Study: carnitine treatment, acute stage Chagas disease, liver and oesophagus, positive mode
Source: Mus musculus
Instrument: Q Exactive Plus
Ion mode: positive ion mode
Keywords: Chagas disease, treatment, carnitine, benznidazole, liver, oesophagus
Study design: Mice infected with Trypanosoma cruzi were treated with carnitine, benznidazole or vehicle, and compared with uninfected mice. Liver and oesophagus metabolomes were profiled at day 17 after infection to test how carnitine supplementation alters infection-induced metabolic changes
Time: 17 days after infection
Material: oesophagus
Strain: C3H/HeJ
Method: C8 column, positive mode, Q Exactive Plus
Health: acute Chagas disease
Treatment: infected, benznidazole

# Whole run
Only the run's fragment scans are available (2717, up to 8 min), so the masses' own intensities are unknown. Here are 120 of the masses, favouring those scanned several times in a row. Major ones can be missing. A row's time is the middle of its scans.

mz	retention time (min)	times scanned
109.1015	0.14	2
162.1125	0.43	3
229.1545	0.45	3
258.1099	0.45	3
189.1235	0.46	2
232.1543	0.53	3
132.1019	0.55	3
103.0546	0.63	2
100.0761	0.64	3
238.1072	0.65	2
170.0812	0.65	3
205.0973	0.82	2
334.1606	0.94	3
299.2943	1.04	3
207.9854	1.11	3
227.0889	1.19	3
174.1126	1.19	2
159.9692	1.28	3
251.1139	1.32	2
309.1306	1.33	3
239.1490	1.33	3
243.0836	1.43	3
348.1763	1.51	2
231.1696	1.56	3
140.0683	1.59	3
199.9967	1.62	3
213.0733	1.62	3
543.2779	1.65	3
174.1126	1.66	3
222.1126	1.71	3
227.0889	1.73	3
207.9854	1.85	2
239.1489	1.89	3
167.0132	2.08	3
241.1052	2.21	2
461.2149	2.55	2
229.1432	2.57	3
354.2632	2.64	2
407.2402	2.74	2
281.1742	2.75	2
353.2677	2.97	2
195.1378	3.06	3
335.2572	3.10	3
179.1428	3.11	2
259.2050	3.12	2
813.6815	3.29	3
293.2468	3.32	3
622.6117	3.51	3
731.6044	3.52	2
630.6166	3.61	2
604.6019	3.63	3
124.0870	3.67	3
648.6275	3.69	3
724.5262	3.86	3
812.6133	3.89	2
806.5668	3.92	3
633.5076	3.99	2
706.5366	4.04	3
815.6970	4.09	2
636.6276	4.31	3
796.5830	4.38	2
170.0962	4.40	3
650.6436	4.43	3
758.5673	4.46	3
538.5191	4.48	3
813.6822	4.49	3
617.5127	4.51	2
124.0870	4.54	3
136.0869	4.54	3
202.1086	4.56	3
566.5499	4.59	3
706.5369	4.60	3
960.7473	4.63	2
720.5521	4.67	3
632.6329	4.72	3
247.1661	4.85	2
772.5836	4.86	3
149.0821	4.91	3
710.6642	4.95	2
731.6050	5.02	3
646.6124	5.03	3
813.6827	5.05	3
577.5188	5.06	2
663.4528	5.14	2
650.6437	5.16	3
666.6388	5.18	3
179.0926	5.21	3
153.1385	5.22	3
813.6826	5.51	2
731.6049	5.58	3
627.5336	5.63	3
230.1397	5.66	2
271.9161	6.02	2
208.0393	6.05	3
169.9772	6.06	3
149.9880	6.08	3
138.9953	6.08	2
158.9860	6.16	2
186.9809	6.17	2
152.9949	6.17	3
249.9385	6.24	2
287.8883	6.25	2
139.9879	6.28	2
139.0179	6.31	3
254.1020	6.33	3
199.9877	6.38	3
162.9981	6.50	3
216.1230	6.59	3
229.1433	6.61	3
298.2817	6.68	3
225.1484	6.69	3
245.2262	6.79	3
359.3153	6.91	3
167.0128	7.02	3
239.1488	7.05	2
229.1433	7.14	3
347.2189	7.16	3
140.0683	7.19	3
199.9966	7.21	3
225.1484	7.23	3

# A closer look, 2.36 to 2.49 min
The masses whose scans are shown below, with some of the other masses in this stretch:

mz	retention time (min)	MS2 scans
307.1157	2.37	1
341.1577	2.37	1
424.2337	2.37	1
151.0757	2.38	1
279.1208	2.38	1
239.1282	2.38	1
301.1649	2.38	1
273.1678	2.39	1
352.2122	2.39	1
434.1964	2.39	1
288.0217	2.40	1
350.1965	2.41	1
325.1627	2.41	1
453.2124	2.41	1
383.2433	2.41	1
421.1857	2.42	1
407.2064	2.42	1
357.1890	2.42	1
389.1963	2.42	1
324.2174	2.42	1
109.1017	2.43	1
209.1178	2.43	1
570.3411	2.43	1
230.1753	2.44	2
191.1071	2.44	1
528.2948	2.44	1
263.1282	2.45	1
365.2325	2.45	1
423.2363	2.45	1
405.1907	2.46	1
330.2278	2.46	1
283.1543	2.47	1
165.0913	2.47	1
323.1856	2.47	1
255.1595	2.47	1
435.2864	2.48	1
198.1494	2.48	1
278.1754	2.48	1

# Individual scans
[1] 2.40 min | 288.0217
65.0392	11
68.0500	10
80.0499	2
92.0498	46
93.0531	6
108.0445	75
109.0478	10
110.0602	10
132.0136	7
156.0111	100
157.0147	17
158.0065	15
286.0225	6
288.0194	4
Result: Low-mass fragments fit 108.0445 C6H6NO+, 68.0500 C4H6N+, 65.0392 C5H5+.

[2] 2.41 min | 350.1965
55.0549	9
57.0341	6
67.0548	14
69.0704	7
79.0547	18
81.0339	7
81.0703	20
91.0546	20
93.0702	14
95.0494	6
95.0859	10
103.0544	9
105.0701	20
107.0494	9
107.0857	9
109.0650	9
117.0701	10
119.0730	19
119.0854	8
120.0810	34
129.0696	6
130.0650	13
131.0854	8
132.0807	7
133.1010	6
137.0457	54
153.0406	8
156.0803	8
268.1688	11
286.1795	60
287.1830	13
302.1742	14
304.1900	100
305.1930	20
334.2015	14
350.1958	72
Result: Low-mass fragments fit 156.0803 C11H10N+, 133.1010 C10H13+, 132.0807 C9H10N+, 131.0854 C10H11+, 130.0650 C9H8N+, 129.0696 C10H9+, 120.0810 C8H10N+, 119.0854 C9H11+, 117.0701 C9H9+, 109.0650 C7H9O+, 107.0857 C8H11+, 107.0494 C7H7O+, 105.0701 C8H9+, 103.0544 C8H7+, 95.0859 C7H11+, 95.0494 C6H7O+, 93.0702 C7H9+, 91.0546 C7H7+, 81.0703 C6H9+, 81.0339 C5H5O+, 79.0547 C6H7+, 69.0704 C5H9+, 67.0548 C5H7+, 57.0341 C3H5O+, 55.0549 C4H7+.

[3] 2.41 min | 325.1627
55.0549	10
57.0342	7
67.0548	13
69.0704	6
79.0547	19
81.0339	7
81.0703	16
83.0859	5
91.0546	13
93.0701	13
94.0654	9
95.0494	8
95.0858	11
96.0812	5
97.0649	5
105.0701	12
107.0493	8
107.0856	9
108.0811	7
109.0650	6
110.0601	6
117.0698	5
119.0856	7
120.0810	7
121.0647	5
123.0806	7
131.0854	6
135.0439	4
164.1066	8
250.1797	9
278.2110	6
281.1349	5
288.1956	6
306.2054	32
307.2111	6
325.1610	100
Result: Low-mass fragments fit 131.0854 C10H11+, 123.0806 C8H11O+, 120.0810 C8H10N+, 119.0856 C9H11+, 117.0698 C9H9+, 110.0601 C6H8NO+, 109.0650 C7H9O+, 108.0811 C7H10N+, 107.0856 C8H11+, 107.0493 C7H7O+, 105.0701 C8H9+, 97.0649 C6H9O+, 96.0812 C6H10N+, 95.0858 C7H11+, 95.0494 C6H7O+, 94.0654 C6H8N+, 93.0701 C7H9+, 91.0546 C7H7+, 83.0859 C6H11+, 81.0703 C6H9+, 81.0339 C5H5O+, 79.0547 C6H7+, 69.0704 C5H9+, 67.0548 C5H7+, 57.0342 C3H5O+, 55.0549 C4H7+.

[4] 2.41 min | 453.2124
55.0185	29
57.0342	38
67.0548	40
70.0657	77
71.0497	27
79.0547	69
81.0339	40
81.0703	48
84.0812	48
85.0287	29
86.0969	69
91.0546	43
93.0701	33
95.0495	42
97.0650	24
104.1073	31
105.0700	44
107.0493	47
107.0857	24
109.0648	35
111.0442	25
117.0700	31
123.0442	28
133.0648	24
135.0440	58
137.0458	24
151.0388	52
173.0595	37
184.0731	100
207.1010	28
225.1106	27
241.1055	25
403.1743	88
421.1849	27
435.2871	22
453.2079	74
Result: Low-mass fragments fit 123.0442 C7H7O2+, 117.0700 C9H9+, 111.0442 C6H7O2+, 109.0648 C7H9O+, 107.0857 C8H11+, 107.0493 C7H7O+, 105.0700 C8H9+, 104.1073 C5H14NO+, 97.0650 C6H9O+, 95.0495 C6H7O+, 93.0701 C7H9+, 91.0546 C7H7+, 86.0969 C5H12N+, 85.0287 C4H5O2+, 84.0812 C5H10N+, 81.0703 C6H9+, 81.0339 C5H5O+, 79.0547 C6H7+, 71.0497 C4H7O+, 70.0657 C4H8N+, 67.0548 C5H7+, 57.0342 C3H5O+, 55.0185 C3H3O+.

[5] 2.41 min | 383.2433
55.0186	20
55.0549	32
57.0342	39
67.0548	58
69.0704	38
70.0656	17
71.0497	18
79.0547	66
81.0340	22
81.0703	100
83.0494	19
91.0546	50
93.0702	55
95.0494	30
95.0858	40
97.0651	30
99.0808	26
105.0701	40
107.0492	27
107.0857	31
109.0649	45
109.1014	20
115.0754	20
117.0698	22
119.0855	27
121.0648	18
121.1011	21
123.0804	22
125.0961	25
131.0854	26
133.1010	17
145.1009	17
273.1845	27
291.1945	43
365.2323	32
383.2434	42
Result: Low-mass fragments fit 145.1009 C11H13+, 133.1010 C10H13+, 131.0854 C10H11+, 119.0855 C9H11+, 117.0698 C9H9+, 115.0754 C6H11O2+, 109.1014 C8H13+, 109.0649 C7H9O+, 107.0857 C8H11+, 107.0492 C7H7O+, 105.0701 C8H9+, 99.0808 C6H11O+, 97.0651 C6H9O+, 95.0858 C7H11+, 95.0494 C6H7O+, 93.0702 C7H9+, 91.0546 C7H7+, 83.0494 C5H7O+, 81.0703 C6H9+, 81.0340 C5H5O+, 79.0547 C6H7+, 71.0497 C4H7O+, 70.0656 C4H8N+, 69.0704 C5H9+, 67.0548 C5H7+, 57.0342 C3H5O+, 55.0549 C4H7+, 55.0186 C3H3O+. Ranked ion formulas (unconfirmed): C22H31N4O2+, score 0.15.

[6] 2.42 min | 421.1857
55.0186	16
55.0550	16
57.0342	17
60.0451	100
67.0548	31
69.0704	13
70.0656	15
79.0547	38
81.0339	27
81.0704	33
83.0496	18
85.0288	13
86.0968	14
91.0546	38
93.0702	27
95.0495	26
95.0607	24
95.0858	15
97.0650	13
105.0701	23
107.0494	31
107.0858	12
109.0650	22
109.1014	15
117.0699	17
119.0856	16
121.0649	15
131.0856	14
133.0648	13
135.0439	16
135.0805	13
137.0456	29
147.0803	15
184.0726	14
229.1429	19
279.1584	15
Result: Low-mass fragments fit 131.0856 C10H11+, 121.0649 C8H9O+, 119.0856 C9H11+, 117.0699 C9H9+, 109.1014 C8H13+, 109.0650 C7H9O+, 107.0858 C8H11+, 107.0494 C7H7O+, 105.0701 C8H9+, 97.0650 C6H9O+, 95.0858 C7H11+, 95.0607 C5H7N2+, 95.0495 C6H7O+, 93.0702 C7H9+, 91.0546 C7H7+, 86.0968 C5H12N+, 85.0288 C4H5O2+, 83.0496 C5H7O+, 81.0704 C6H9+, 81.0339 C5H5O+, 79.0547 C6H7+, 70.0656 C4H8N+, 69.0704 C5H9+, 67.0548 C5H7+, 60.0451 C2H6NO+, 57.0342 C3H5O+, 55.0550 C4H7+, 55.0186 C3H3O+. Ranked ion formulas (unconfirmed): C23H25N4O4+, score 0.37.

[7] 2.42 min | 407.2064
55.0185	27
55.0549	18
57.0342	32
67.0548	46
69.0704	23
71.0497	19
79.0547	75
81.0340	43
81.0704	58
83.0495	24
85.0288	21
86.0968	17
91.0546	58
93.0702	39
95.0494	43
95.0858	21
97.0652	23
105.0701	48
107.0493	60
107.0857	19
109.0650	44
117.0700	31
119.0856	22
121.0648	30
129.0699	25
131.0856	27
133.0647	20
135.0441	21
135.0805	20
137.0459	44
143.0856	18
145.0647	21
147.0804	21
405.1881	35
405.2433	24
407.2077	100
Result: Low-mass fragments fit 143.0856 C11H11+, 137.0459 C5H5N4O+, 131.0856 C10H11+, 129.0699 C10H9+, 119.0856 C9H11+, 117.0700 C9H9+, 109.0650 C7H9O+, 107.0857 C8H11+, 107.0493 C7H7O+, 105.0701 C8H9+, 97.0652 C6H9O+, 95.0858 C7H11+, 95.0494 C6H7O+, 93.0702 C7H9+, 91.0546 C7H7+, 86.0968 C5H12N+, 85.0288 C4H5O2+, 83.0495 C5H7O+, 81.0704 C6H9+, 81.0340 C5H5O+, 79.0547 C6H7+, 71.0497 C4H7O+, 69.0704 C5H9+, 67.0548 C5H7+, 57.0342 C3H5O+, 55.0549 C4H7+, 55.0185 C3H3O+. Ranked ion formulas (unconfirmed): C23H27N4O3+, score 0.13.

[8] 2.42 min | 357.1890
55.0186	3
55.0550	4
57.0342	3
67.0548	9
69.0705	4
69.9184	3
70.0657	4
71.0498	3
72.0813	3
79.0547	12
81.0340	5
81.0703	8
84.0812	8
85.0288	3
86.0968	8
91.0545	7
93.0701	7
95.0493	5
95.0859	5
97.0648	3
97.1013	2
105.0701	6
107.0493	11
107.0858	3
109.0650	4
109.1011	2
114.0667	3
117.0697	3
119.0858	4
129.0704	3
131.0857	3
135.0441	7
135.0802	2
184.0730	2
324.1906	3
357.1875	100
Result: Low-mass fragments fit 131.0857 C10H11+, 129.0704 C10H9+, 119.0858 C9H11+, 117.0697 C9H9+, 109.1011 C8H13+, 109.0650 C7H9O+, 107.0858 C8H11+, 107.0493 C7H7O+, 105.0701 C8H9+, 97.1013 C7H13+, 97.0648 C6H9O+, 95.0859 C7H11+, 95.0493 C6H7O+, 93.0701 C7H9+, 91.0545 C7H7+, 86.0968 C5H12N+, 85.0288 C4H5O2+, 84.0812 C5H10N+, 81.0703 C6H9+, 81.0340 C5H5O+, 79.0547 C6H7+, 72.0813 C4H10N+, 71.0498 C4H7O+, 70.0657 C4H8N+, 69.0705 C5H9+, 67.0548 C5H7+, 57.0342 C3H5O+, 55.0550 C4H7+, 55.0186 C3H3O+.

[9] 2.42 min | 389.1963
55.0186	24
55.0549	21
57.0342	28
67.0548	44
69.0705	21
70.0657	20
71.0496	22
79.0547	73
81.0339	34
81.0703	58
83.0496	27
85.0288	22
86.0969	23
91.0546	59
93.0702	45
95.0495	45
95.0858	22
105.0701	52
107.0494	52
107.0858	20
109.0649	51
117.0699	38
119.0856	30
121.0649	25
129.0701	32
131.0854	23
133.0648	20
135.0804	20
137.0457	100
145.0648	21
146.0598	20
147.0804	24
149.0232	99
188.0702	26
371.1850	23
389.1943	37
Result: Low-mass fragments fit 131.0854 C10H11+, 129.0701 C10H9+, 121.0649 C8H9O+, 119.0856 C9H11+, 117.0699 C9H9+, 109.0649 C7H9O+, 107.0858 C8H11+, 107.0494 C7H7O+, 105.0701 C8H9+, 95.0858 C7H11+, 95.0495 C6H7O+, 93.0702 C7H9+, 91.0546 C7H7+, 86.0969 C5H12N+, 85.0288 C4H5O2+, 83.0496 C5H7O+, 81.0703 C6H9+, 81.0339 C5H5O+, 79.0547 C6H7+, 71.0496 C4H7O+, 70.0657 C4H8N+, 69.0705 C5H9+, 67.0548 C5H7+, 57.0342 C3H5O+, 55.0549 C4H7+, 55.0186 C3H3O+.

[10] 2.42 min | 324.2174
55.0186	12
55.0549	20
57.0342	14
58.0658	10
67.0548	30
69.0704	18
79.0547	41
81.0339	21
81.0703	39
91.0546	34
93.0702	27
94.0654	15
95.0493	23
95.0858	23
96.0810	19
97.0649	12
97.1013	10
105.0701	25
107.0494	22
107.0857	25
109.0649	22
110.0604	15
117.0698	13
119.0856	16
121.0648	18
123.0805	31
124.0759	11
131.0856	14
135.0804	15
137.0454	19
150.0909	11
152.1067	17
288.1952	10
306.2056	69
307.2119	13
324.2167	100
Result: The ion is C18H30NO4+. (p = 0.99).
Peak assignments: 55.0186 C3H3O+ | 55.0549 C4H7+ | 57.0342 C3H5O+ | 58.0658 C3H8N+ | 67.0548 C5H7+ | 69.0704 C5H9+ | 79.0547 C6H7+ | 81.0339 C5H5O+ | 81.0703 C6H9+ | 91.0546 C7H7+ | 93.0702 C7H9+ | 94.0654 C6H8N+ | 95.0493 C6H7O+ | 95.0858 C7H11+ | 96.0810 C6H10N+ | 97.0649 C6H9O+ | 97.1013 C7H13+ | 105.0701 C8H9+ | 107.0494 C7H7O+ | 107.0857 C8H11+ | 109.0649 C7H9O+ | 110.0604 C6H8NO+ | 117.0698 C9H9+ | 119.0856 C9H11+ | 121.0648 C8H9O+ | 123.0805 C8H11O+ | 124.0759 C7H10NO+ | 131.0856 C10H11+ loss of C8H19NO4 | 135.0804 C9H11O+ loss of C9H19NO3 | 150.0909 C9H12NO+ loss of C9H18O3 | 152.1067 C9H14NO+ loss of C9H16O3 | 288.1952 C18H26NO2+ loss of 2 H2O | 306.2056 C18H28NO3+ loss of H2O | 324.2167 C18H30NO4+ (precursor)

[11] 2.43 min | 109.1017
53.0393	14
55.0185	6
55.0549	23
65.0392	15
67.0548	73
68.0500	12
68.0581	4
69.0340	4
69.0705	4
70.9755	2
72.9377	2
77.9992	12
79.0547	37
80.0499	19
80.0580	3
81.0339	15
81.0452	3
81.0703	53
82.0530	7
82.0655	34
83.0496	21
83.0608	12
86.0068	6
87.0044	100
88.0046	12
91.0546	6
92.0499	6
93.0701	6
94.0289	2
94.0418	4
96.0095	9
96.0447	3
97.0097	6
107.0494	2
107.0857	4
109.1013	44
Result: Mass differences fit C2H4 to 81.0703, C3H6 to 67.0548, C4H8 to 53.0393. Low-mass fragments fit 93.0701 C7H9+, 81.0703 C6H9+, 79.0547 C6H7+, 67.0548 C5H7+, 65.0392 C5H5+, 55.0549 C4H7+, 53.0393 C4H5+.

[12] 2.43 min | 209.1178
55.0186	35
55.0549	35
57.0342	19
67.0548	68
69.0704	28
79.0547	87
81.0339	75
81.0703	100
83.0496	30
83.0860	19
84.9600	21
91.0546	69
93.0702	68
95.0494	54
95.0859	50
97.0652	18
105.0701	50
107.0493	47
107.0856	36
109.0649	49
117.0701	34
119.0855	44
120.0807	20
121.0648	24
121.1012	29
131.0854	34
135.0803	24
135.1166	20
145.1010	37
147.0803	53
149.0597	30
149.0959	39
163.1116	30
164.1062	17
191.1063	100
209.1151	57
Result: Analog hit: Dihydrojasmonic Acid | CCCCCC1C(=O)CCC1CC(=O)O | [M+H-2H2O]+ | delta +31.9898 | +O2. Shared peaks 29, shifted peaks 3. Ion formula C12H17O3+. The formula is firmer than the structure.
Peak assignments: 55.0186 C3H3O+ loss of C9H14O2 | 55.0549 C4H7+ loss of C8H10O3 | 67.0548 C5H7+ loss of C7H10O3 | 69.0704 C5H9+ loss of C7H8O3 | 79.0547 C6H7+ loss of C6H10O3 | 81.0339 C5H5O+ loss of C7H12O2 | 81.0703 C6H9+ loss of C6H8O3 | 83.0496 C5H7O+ loss of C7H10O2 | 83.0860 C6H11+ loss of C6H6O3 | 91.0546 C7H7+ loss of C5H10O3 | 93.0702 C7H9+ loss of C5H8O3 | 95.0494 C6H7O+ loss of C6H10O2 | 95.0859 C7H11+ loss of C5H6O3 | 97.0652 C6H9O+ loss of C6H8O2 | 105.0701 C8H9+ loss of C4H8O3 | 107.0493 C7H7O+ loss of C5H10O2 | 107.0856 C8H11+ loss of C4H6O3 | 109.0649 C7H9O+ loss of C5H8O2 | 117.0701 C9H9+ loss of C3H8O3 | 119.0855 C9H11+ loss of C3H6O3 | 121.0648 C8H9O+ loss of C4H8O2 | 131.0854 C10H11+ loss of C2H6O3 | 135.0803 C9H11O+ loss of C3H6O2 | 135.1166 C10H15+ loss of C2H2O3 | 149.0597 C9H9O2+ loss of C3H8O | 149.0959 C10H13O+ loss of C2H4O2 | 191.1063 C12H15O2+ loss of H2O

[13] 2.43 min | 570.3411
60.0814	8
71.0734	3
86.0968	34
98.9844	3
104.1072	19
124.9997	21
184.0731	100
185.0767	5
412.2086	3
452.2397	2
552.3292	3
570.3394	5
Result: A weak lead: LPC 18:1;O3, C26H52NO10P, [M+H]+. This scan alone may not settle the call. (p = 0.80).
Peak assignments: 60.0814 C3H10N+ | 86.0968 C5H12N+ | 104.1072 C5H14NO+ | 124.9997 C2H6O4P+ | 184.0731 C5H15NO4P+ | 570.3394 C26H53NO10P+ (precursor)

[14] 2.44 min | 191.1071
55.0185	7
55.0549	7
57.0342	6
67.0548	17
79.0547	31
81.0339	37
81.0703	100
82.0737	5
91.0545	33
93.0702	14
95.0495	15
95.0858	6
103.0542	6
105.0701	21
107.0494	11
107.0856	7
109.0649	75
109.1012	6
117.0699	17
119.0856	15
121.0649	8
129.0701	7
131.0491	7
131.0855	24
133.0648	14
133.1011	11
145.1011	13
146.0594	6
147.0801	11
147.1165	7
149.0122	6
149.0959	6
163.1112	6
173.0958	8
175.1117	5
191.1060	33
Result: The ion is C12H15O2+. (p = 0.99).
Peak assignments: 55.0185 C3H3O+ loss of C9H12O | 55.0549 C4H7+ loss of C8H8O2 | 57.0342 C3H5O+ loss of C9H10O | 67.0548 C5H7+ loss of C7H8O2 | 79.0547 C6H7+ loss of C6H8O2 | 81.0339 C5H5O+ loss of C7H10O | 81.0703 C6H9+ loss of C6H6O2 | 91.0545 C7H7+ loss of C5H8O2 | 93.0702 C7H9+ loss of C5H6O2 | 95.0495 C6H7O+ loss of C6H8O | 95.0858 C7H11+ loss of C5H4O2 | 103.0542 C8H7+ loss of C4H8O2 | 105.0701 C8H9+ loss of C4H6O2 | 107.0494 C7H7O+ loss of C5H8O | 107.0856 C8H11+ loss of C4H4O2 | 109.0649 C7H9O+ loss of C5H6O | 109.1012 C8H13+ loss of C4H2O2 | 117.0699 C9H9+ loss of C3H6O2 | 119.0856 C9H11+ loss of C3H4O2 | 121.0649 C8H9O+ loss of C4H6O | 129.0701 C10H9+ loss of C2H6O2 | 131.0491 C9H7O+ loss of C3H8O | 131.0855 C10H11+ loss of C2H4O2 | 133.0648 C9H9O+ loss of C3H6O | 133.1011 C10H13+ loss of C2H2O2 | 145.1011 C11H13+ loss of CH2O2 | 147.0801 C10H11O+ loss of C2H4O | 147.1165 C11H15+ loss of CO2 | 149.0959 C10H13O+ loss of C2H2O | 163.1112 C11H15O+ loss of CO | 173.0958 C12H13O+ loss of H2O | 191.1060 C12H15O2+ (precursor)

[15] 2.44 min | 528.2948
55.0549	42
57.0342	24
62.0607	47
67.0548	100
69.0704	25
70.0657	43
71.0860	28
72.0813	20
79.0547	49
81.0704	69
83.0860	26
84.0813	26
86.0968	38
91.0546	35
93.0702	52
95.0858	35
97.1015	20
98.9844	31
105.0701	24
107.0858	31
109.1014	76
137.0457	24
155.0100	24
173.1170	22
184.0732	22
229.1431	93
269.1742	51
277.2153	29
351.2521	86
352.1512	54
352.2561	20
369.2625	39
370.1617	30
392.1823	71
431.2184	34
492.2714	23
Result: Low-mass fragments fit 109.1014 C8H13+, 107.0858 C8H11+, 105.0701 C8H9+, 97.1015 C7H13+, 95.0858 C7H11+, 93.0702 C7H9+, 91.0546 C7H7+, 86.0968 C5H12N+, 84.0813 C5H10N+, 83.0860 C6H11+, 81.0704 C6H9+, 79.0547 C6H7+, 72.0813 C4H10N+, 71.0860 C5H11+, 70.0657 C4H8N+, 69.0704 C5H9+, 67.0548 C5H7+, 62.0607 C2H8NO+, 57.0342 C3H5O+, 55.0549 C4H7+.

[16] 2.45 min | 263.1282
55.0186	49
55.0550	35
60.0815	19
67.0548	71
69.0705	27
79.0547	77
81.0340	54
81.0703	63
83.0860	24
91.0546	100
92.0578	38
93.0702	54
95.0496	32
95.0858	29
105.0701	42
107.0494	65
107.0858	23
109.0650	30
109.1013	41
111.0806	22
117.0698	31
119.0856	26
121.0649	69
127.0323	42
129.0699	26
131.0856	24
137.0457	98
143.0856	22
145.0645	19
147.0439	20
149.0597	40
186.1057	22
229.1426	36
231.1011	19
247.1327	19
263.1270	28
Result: The ion is C15H19O4+. (p = 0.99).
Peak assignments: 55.0186 C3H3O+ | 55.0550 C4H7+ | 67.0548 C5H7+ loss of C10H12O4 | 69.0705 C5H9+ loss of C10H10O4 | 79.0547 C6H7+ loss of C9H12O4 | 81.0340 C5H5O+ loss of C10H14O3 | 81.0703 C6H9+ loss of C9H10O4 | 83.0860 C6H11+ loss of C9H8O4 | 91.0546 C7H7+ loss of C8H12O4 | 93.0702 C7H9+ loss of C8H10O4 | 95.0496 C6H7O+ loss of C9H12O3 | 95.0858 C7H11+ loss of C8H8O4 | 105.0701 C8H9+ loss of C7H10O4 | 107.0494 C7H7O+ loss of C8H12O3 | 107.0858 C8H11+ loss of C7H8O4 | 109.0650 C7H9O+ loss of C8H10O3 | 109.1013 C8H13+ loss of C7H6O4 | 111.0806 C7H11O+ loss of C8H8O3 | 117.0698 C9H9+ loss of C6H10O4 | 119.0856 C9H11+ loss of C6H8O4 | 121.0649 C8H9O+ loss of C7H10O3 | 129.0699 C10H9+ loss of C5H10O4 | 131.0856 C10H11+ loss of C5H8O4 | 143.0856 C11H11+ loss of C4H8O4 | 145.0645 C10H9O+ loss of C5H10O3 | 147.0439 C9H7O2+ loss of C6H12O2 | 149.0597 C9H9O2+ loss of C6H10O2 | 231.1011 C14H15O3+ loss of CH4O | 263.1270 C15H19O4+ (precursor)

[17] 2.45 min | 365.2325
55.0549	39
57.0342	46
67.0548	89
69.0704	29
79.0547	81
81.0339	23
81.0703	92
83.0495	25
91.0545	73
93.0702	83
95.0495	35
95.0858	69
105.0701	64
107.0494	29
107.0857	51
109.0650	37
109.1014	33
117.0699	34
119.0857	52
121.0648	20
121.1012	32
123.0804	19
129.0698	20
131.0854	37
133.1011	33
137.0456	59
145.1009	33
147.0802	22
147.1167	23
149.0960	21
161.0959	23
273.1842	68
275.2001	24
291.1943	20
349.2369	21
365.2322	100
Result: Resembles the [M+H]+ spectrum of 4-acetyloxy-8-(3-oxo-2-pent-2-enylcyclopenten-1-yl)octanoic acid (CCC=CCC1=C(CCCCC(CCC(=O)O)OC(C)=O)CCC1=O, m/z 351.2166); the precursor differs by +CH2. 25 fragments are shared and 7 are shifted. That gives C21H32O5 ([M+H]+). The formula is firmer than the structure.
Peak assignments: 55.0549 C4H7+ | 57.0342 C3H5O+ | 67.0548 C5H7+ | 69.0704 C5H9+ | 79.0547 C6H7+ | 81.0703 C6H9+ | 83.0495 C5H7O+ | 91.0545 C7H7+ | 93.0702 C7H9+ | 95.0495 C6H7O+ | 95.0858 C7H11+ | 105.0701 C8H9+ | 107.0494 C7H7O+ | 107.0857 C8H11+ | 109.0650 C7H9O+ | 109.1014 C8H13+ | 117.0699 C9H9+ | 119.0857 C9H11+ | 121.0648 C8H9O+ | 123.0804 C8H11O+ | 129.0698 C10H9+ | 131.0854 C10H11+ | 133.1011 C10H13+ | 145.1009 C11H13+ | 147.0802 C10H11O+ | 147.1167 C11H15+ | 149.0960 C10H13O+ | 161.0959 C11H13O+ | 365.2322 C21H33O5+ (precursor)

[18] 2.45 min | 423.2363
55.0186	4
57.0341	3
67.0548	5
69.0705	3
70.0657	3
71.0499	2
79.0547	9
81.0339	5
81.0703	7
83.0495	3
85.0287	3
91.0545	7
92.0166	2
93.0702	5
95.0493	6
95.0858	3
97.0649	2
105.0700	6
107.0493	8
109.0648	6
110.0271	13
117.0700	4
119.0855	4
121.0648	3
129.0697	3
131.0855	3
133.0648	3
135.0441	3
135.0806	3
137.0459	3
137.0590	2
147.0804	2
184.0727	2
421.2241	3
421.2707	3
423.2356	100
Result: Low-mass fragments fit 137.0459 C5H5N4O+, 135.0806 C9H11O+, 131.0855 C10H11+, 129.0697 C10H9+, 119.0855 C9H11+, 117.0700 C9H9+, 109.0648 C7H9O+, 107.0493 C7H7O+, 105.0700 C8H9+, 97.0649 C6H9O+, 95.0858 C7H11+, 95.0493 C6H7O+, 93.0702 C7H9+, 91.0545 C7H7+, 85.0287 C4H5O2+, 83.0495 C5H7O+, 81.0703 C6H9+, 81.0339 C5H5O+, 79.0547 C6H7+, 71.0499 C4H7O+, 70.0657 C4H8N+, 69.0705 C5H9+, 67.0548 C5H7+, 57.0341 C3H5O+, 55.0186 C3H3O+.

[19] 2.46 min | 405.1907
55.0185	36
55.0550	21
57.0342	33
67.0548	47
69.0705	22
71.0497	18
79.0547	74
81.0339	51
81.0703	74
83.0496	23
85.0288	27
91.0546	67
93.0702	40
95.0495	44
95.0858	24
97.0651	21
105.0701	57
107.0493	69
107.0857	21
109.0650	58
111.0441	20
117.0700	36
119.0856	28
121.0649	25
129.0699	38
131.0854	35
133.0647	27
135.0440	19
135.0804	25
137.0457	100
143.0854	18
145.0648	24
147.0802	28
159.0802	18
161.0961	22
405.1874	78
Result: Low-mass fragments fit 143.0854 C11H11+, 131.0854 C10H11+, 129.0699 C10H9+, 121.0649 C8H9O+, 119.0856 C9H11+, 117.0700 C9H9+, 111.0441 C6H7O2+, 109.0650 C7H9O+, 107.0857 C8H11+, 107.0493 C7H7O+, 105.0701 C8H9+, 97.0651 C6H9O+, 95.0858 C7H11+, 95.0495 C6H7O+, 93.0702 C7H9+, 91.0546 C7H7+, 85.0288 C4H5O2+, 83.0496 C5H7O+, 81.0703 C6H9+, 81.0339 C5H5O+, 79.0547 C6H7+, 71.0497 C4H7O+, 69.0705 C5H9+, 67.0548 C5H7+, 57.0342 C3H5O+, 55.0550 C4H7+, 55.0185 C3H3O+.

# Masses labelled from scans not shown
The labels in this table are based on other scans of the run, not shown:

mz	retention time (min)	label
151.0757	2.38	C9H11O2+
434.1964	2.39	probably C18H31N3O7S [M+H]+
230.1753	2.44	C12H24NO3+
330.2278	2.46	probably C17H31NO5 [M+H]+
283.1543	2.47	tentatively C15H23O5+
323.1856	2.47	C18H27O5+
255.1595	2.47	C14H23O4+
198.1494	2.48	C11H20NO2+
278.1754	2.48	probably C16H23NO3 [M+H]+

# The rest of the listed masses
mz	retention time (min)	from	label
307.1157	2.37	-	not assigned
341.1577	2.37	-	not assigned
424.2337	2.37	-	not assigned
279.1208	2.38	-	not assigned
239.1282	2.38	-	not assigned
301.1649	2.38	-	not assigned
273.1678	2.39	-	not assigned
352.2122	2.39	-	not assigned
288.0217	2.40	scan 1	not assigned
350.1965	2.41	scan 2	not assigned
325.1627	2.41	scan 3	not assigned
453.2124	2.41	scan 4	not assigned
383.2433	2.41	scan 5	not assigned
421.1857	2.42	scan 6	not assigned
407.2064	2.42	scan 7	not assigned
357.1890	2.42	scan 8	not assigned
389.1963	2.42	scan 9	not assigned
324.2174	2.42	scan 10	C18H30NO4+
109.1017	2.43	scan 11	not assigned
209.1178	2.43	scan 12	C12H17O3+
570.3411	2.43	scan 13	tentatively LPC 18:1;O3, C26H52NO10P [M+H]+
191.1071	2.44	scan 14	C12H15O2+
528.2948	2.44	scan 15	not assigned
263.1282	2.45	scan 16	C15H19O4+
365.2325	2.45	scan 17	probably C21H32O5 [M+H]+
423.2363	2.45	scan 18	not assigned
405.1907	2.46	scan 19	not assigned
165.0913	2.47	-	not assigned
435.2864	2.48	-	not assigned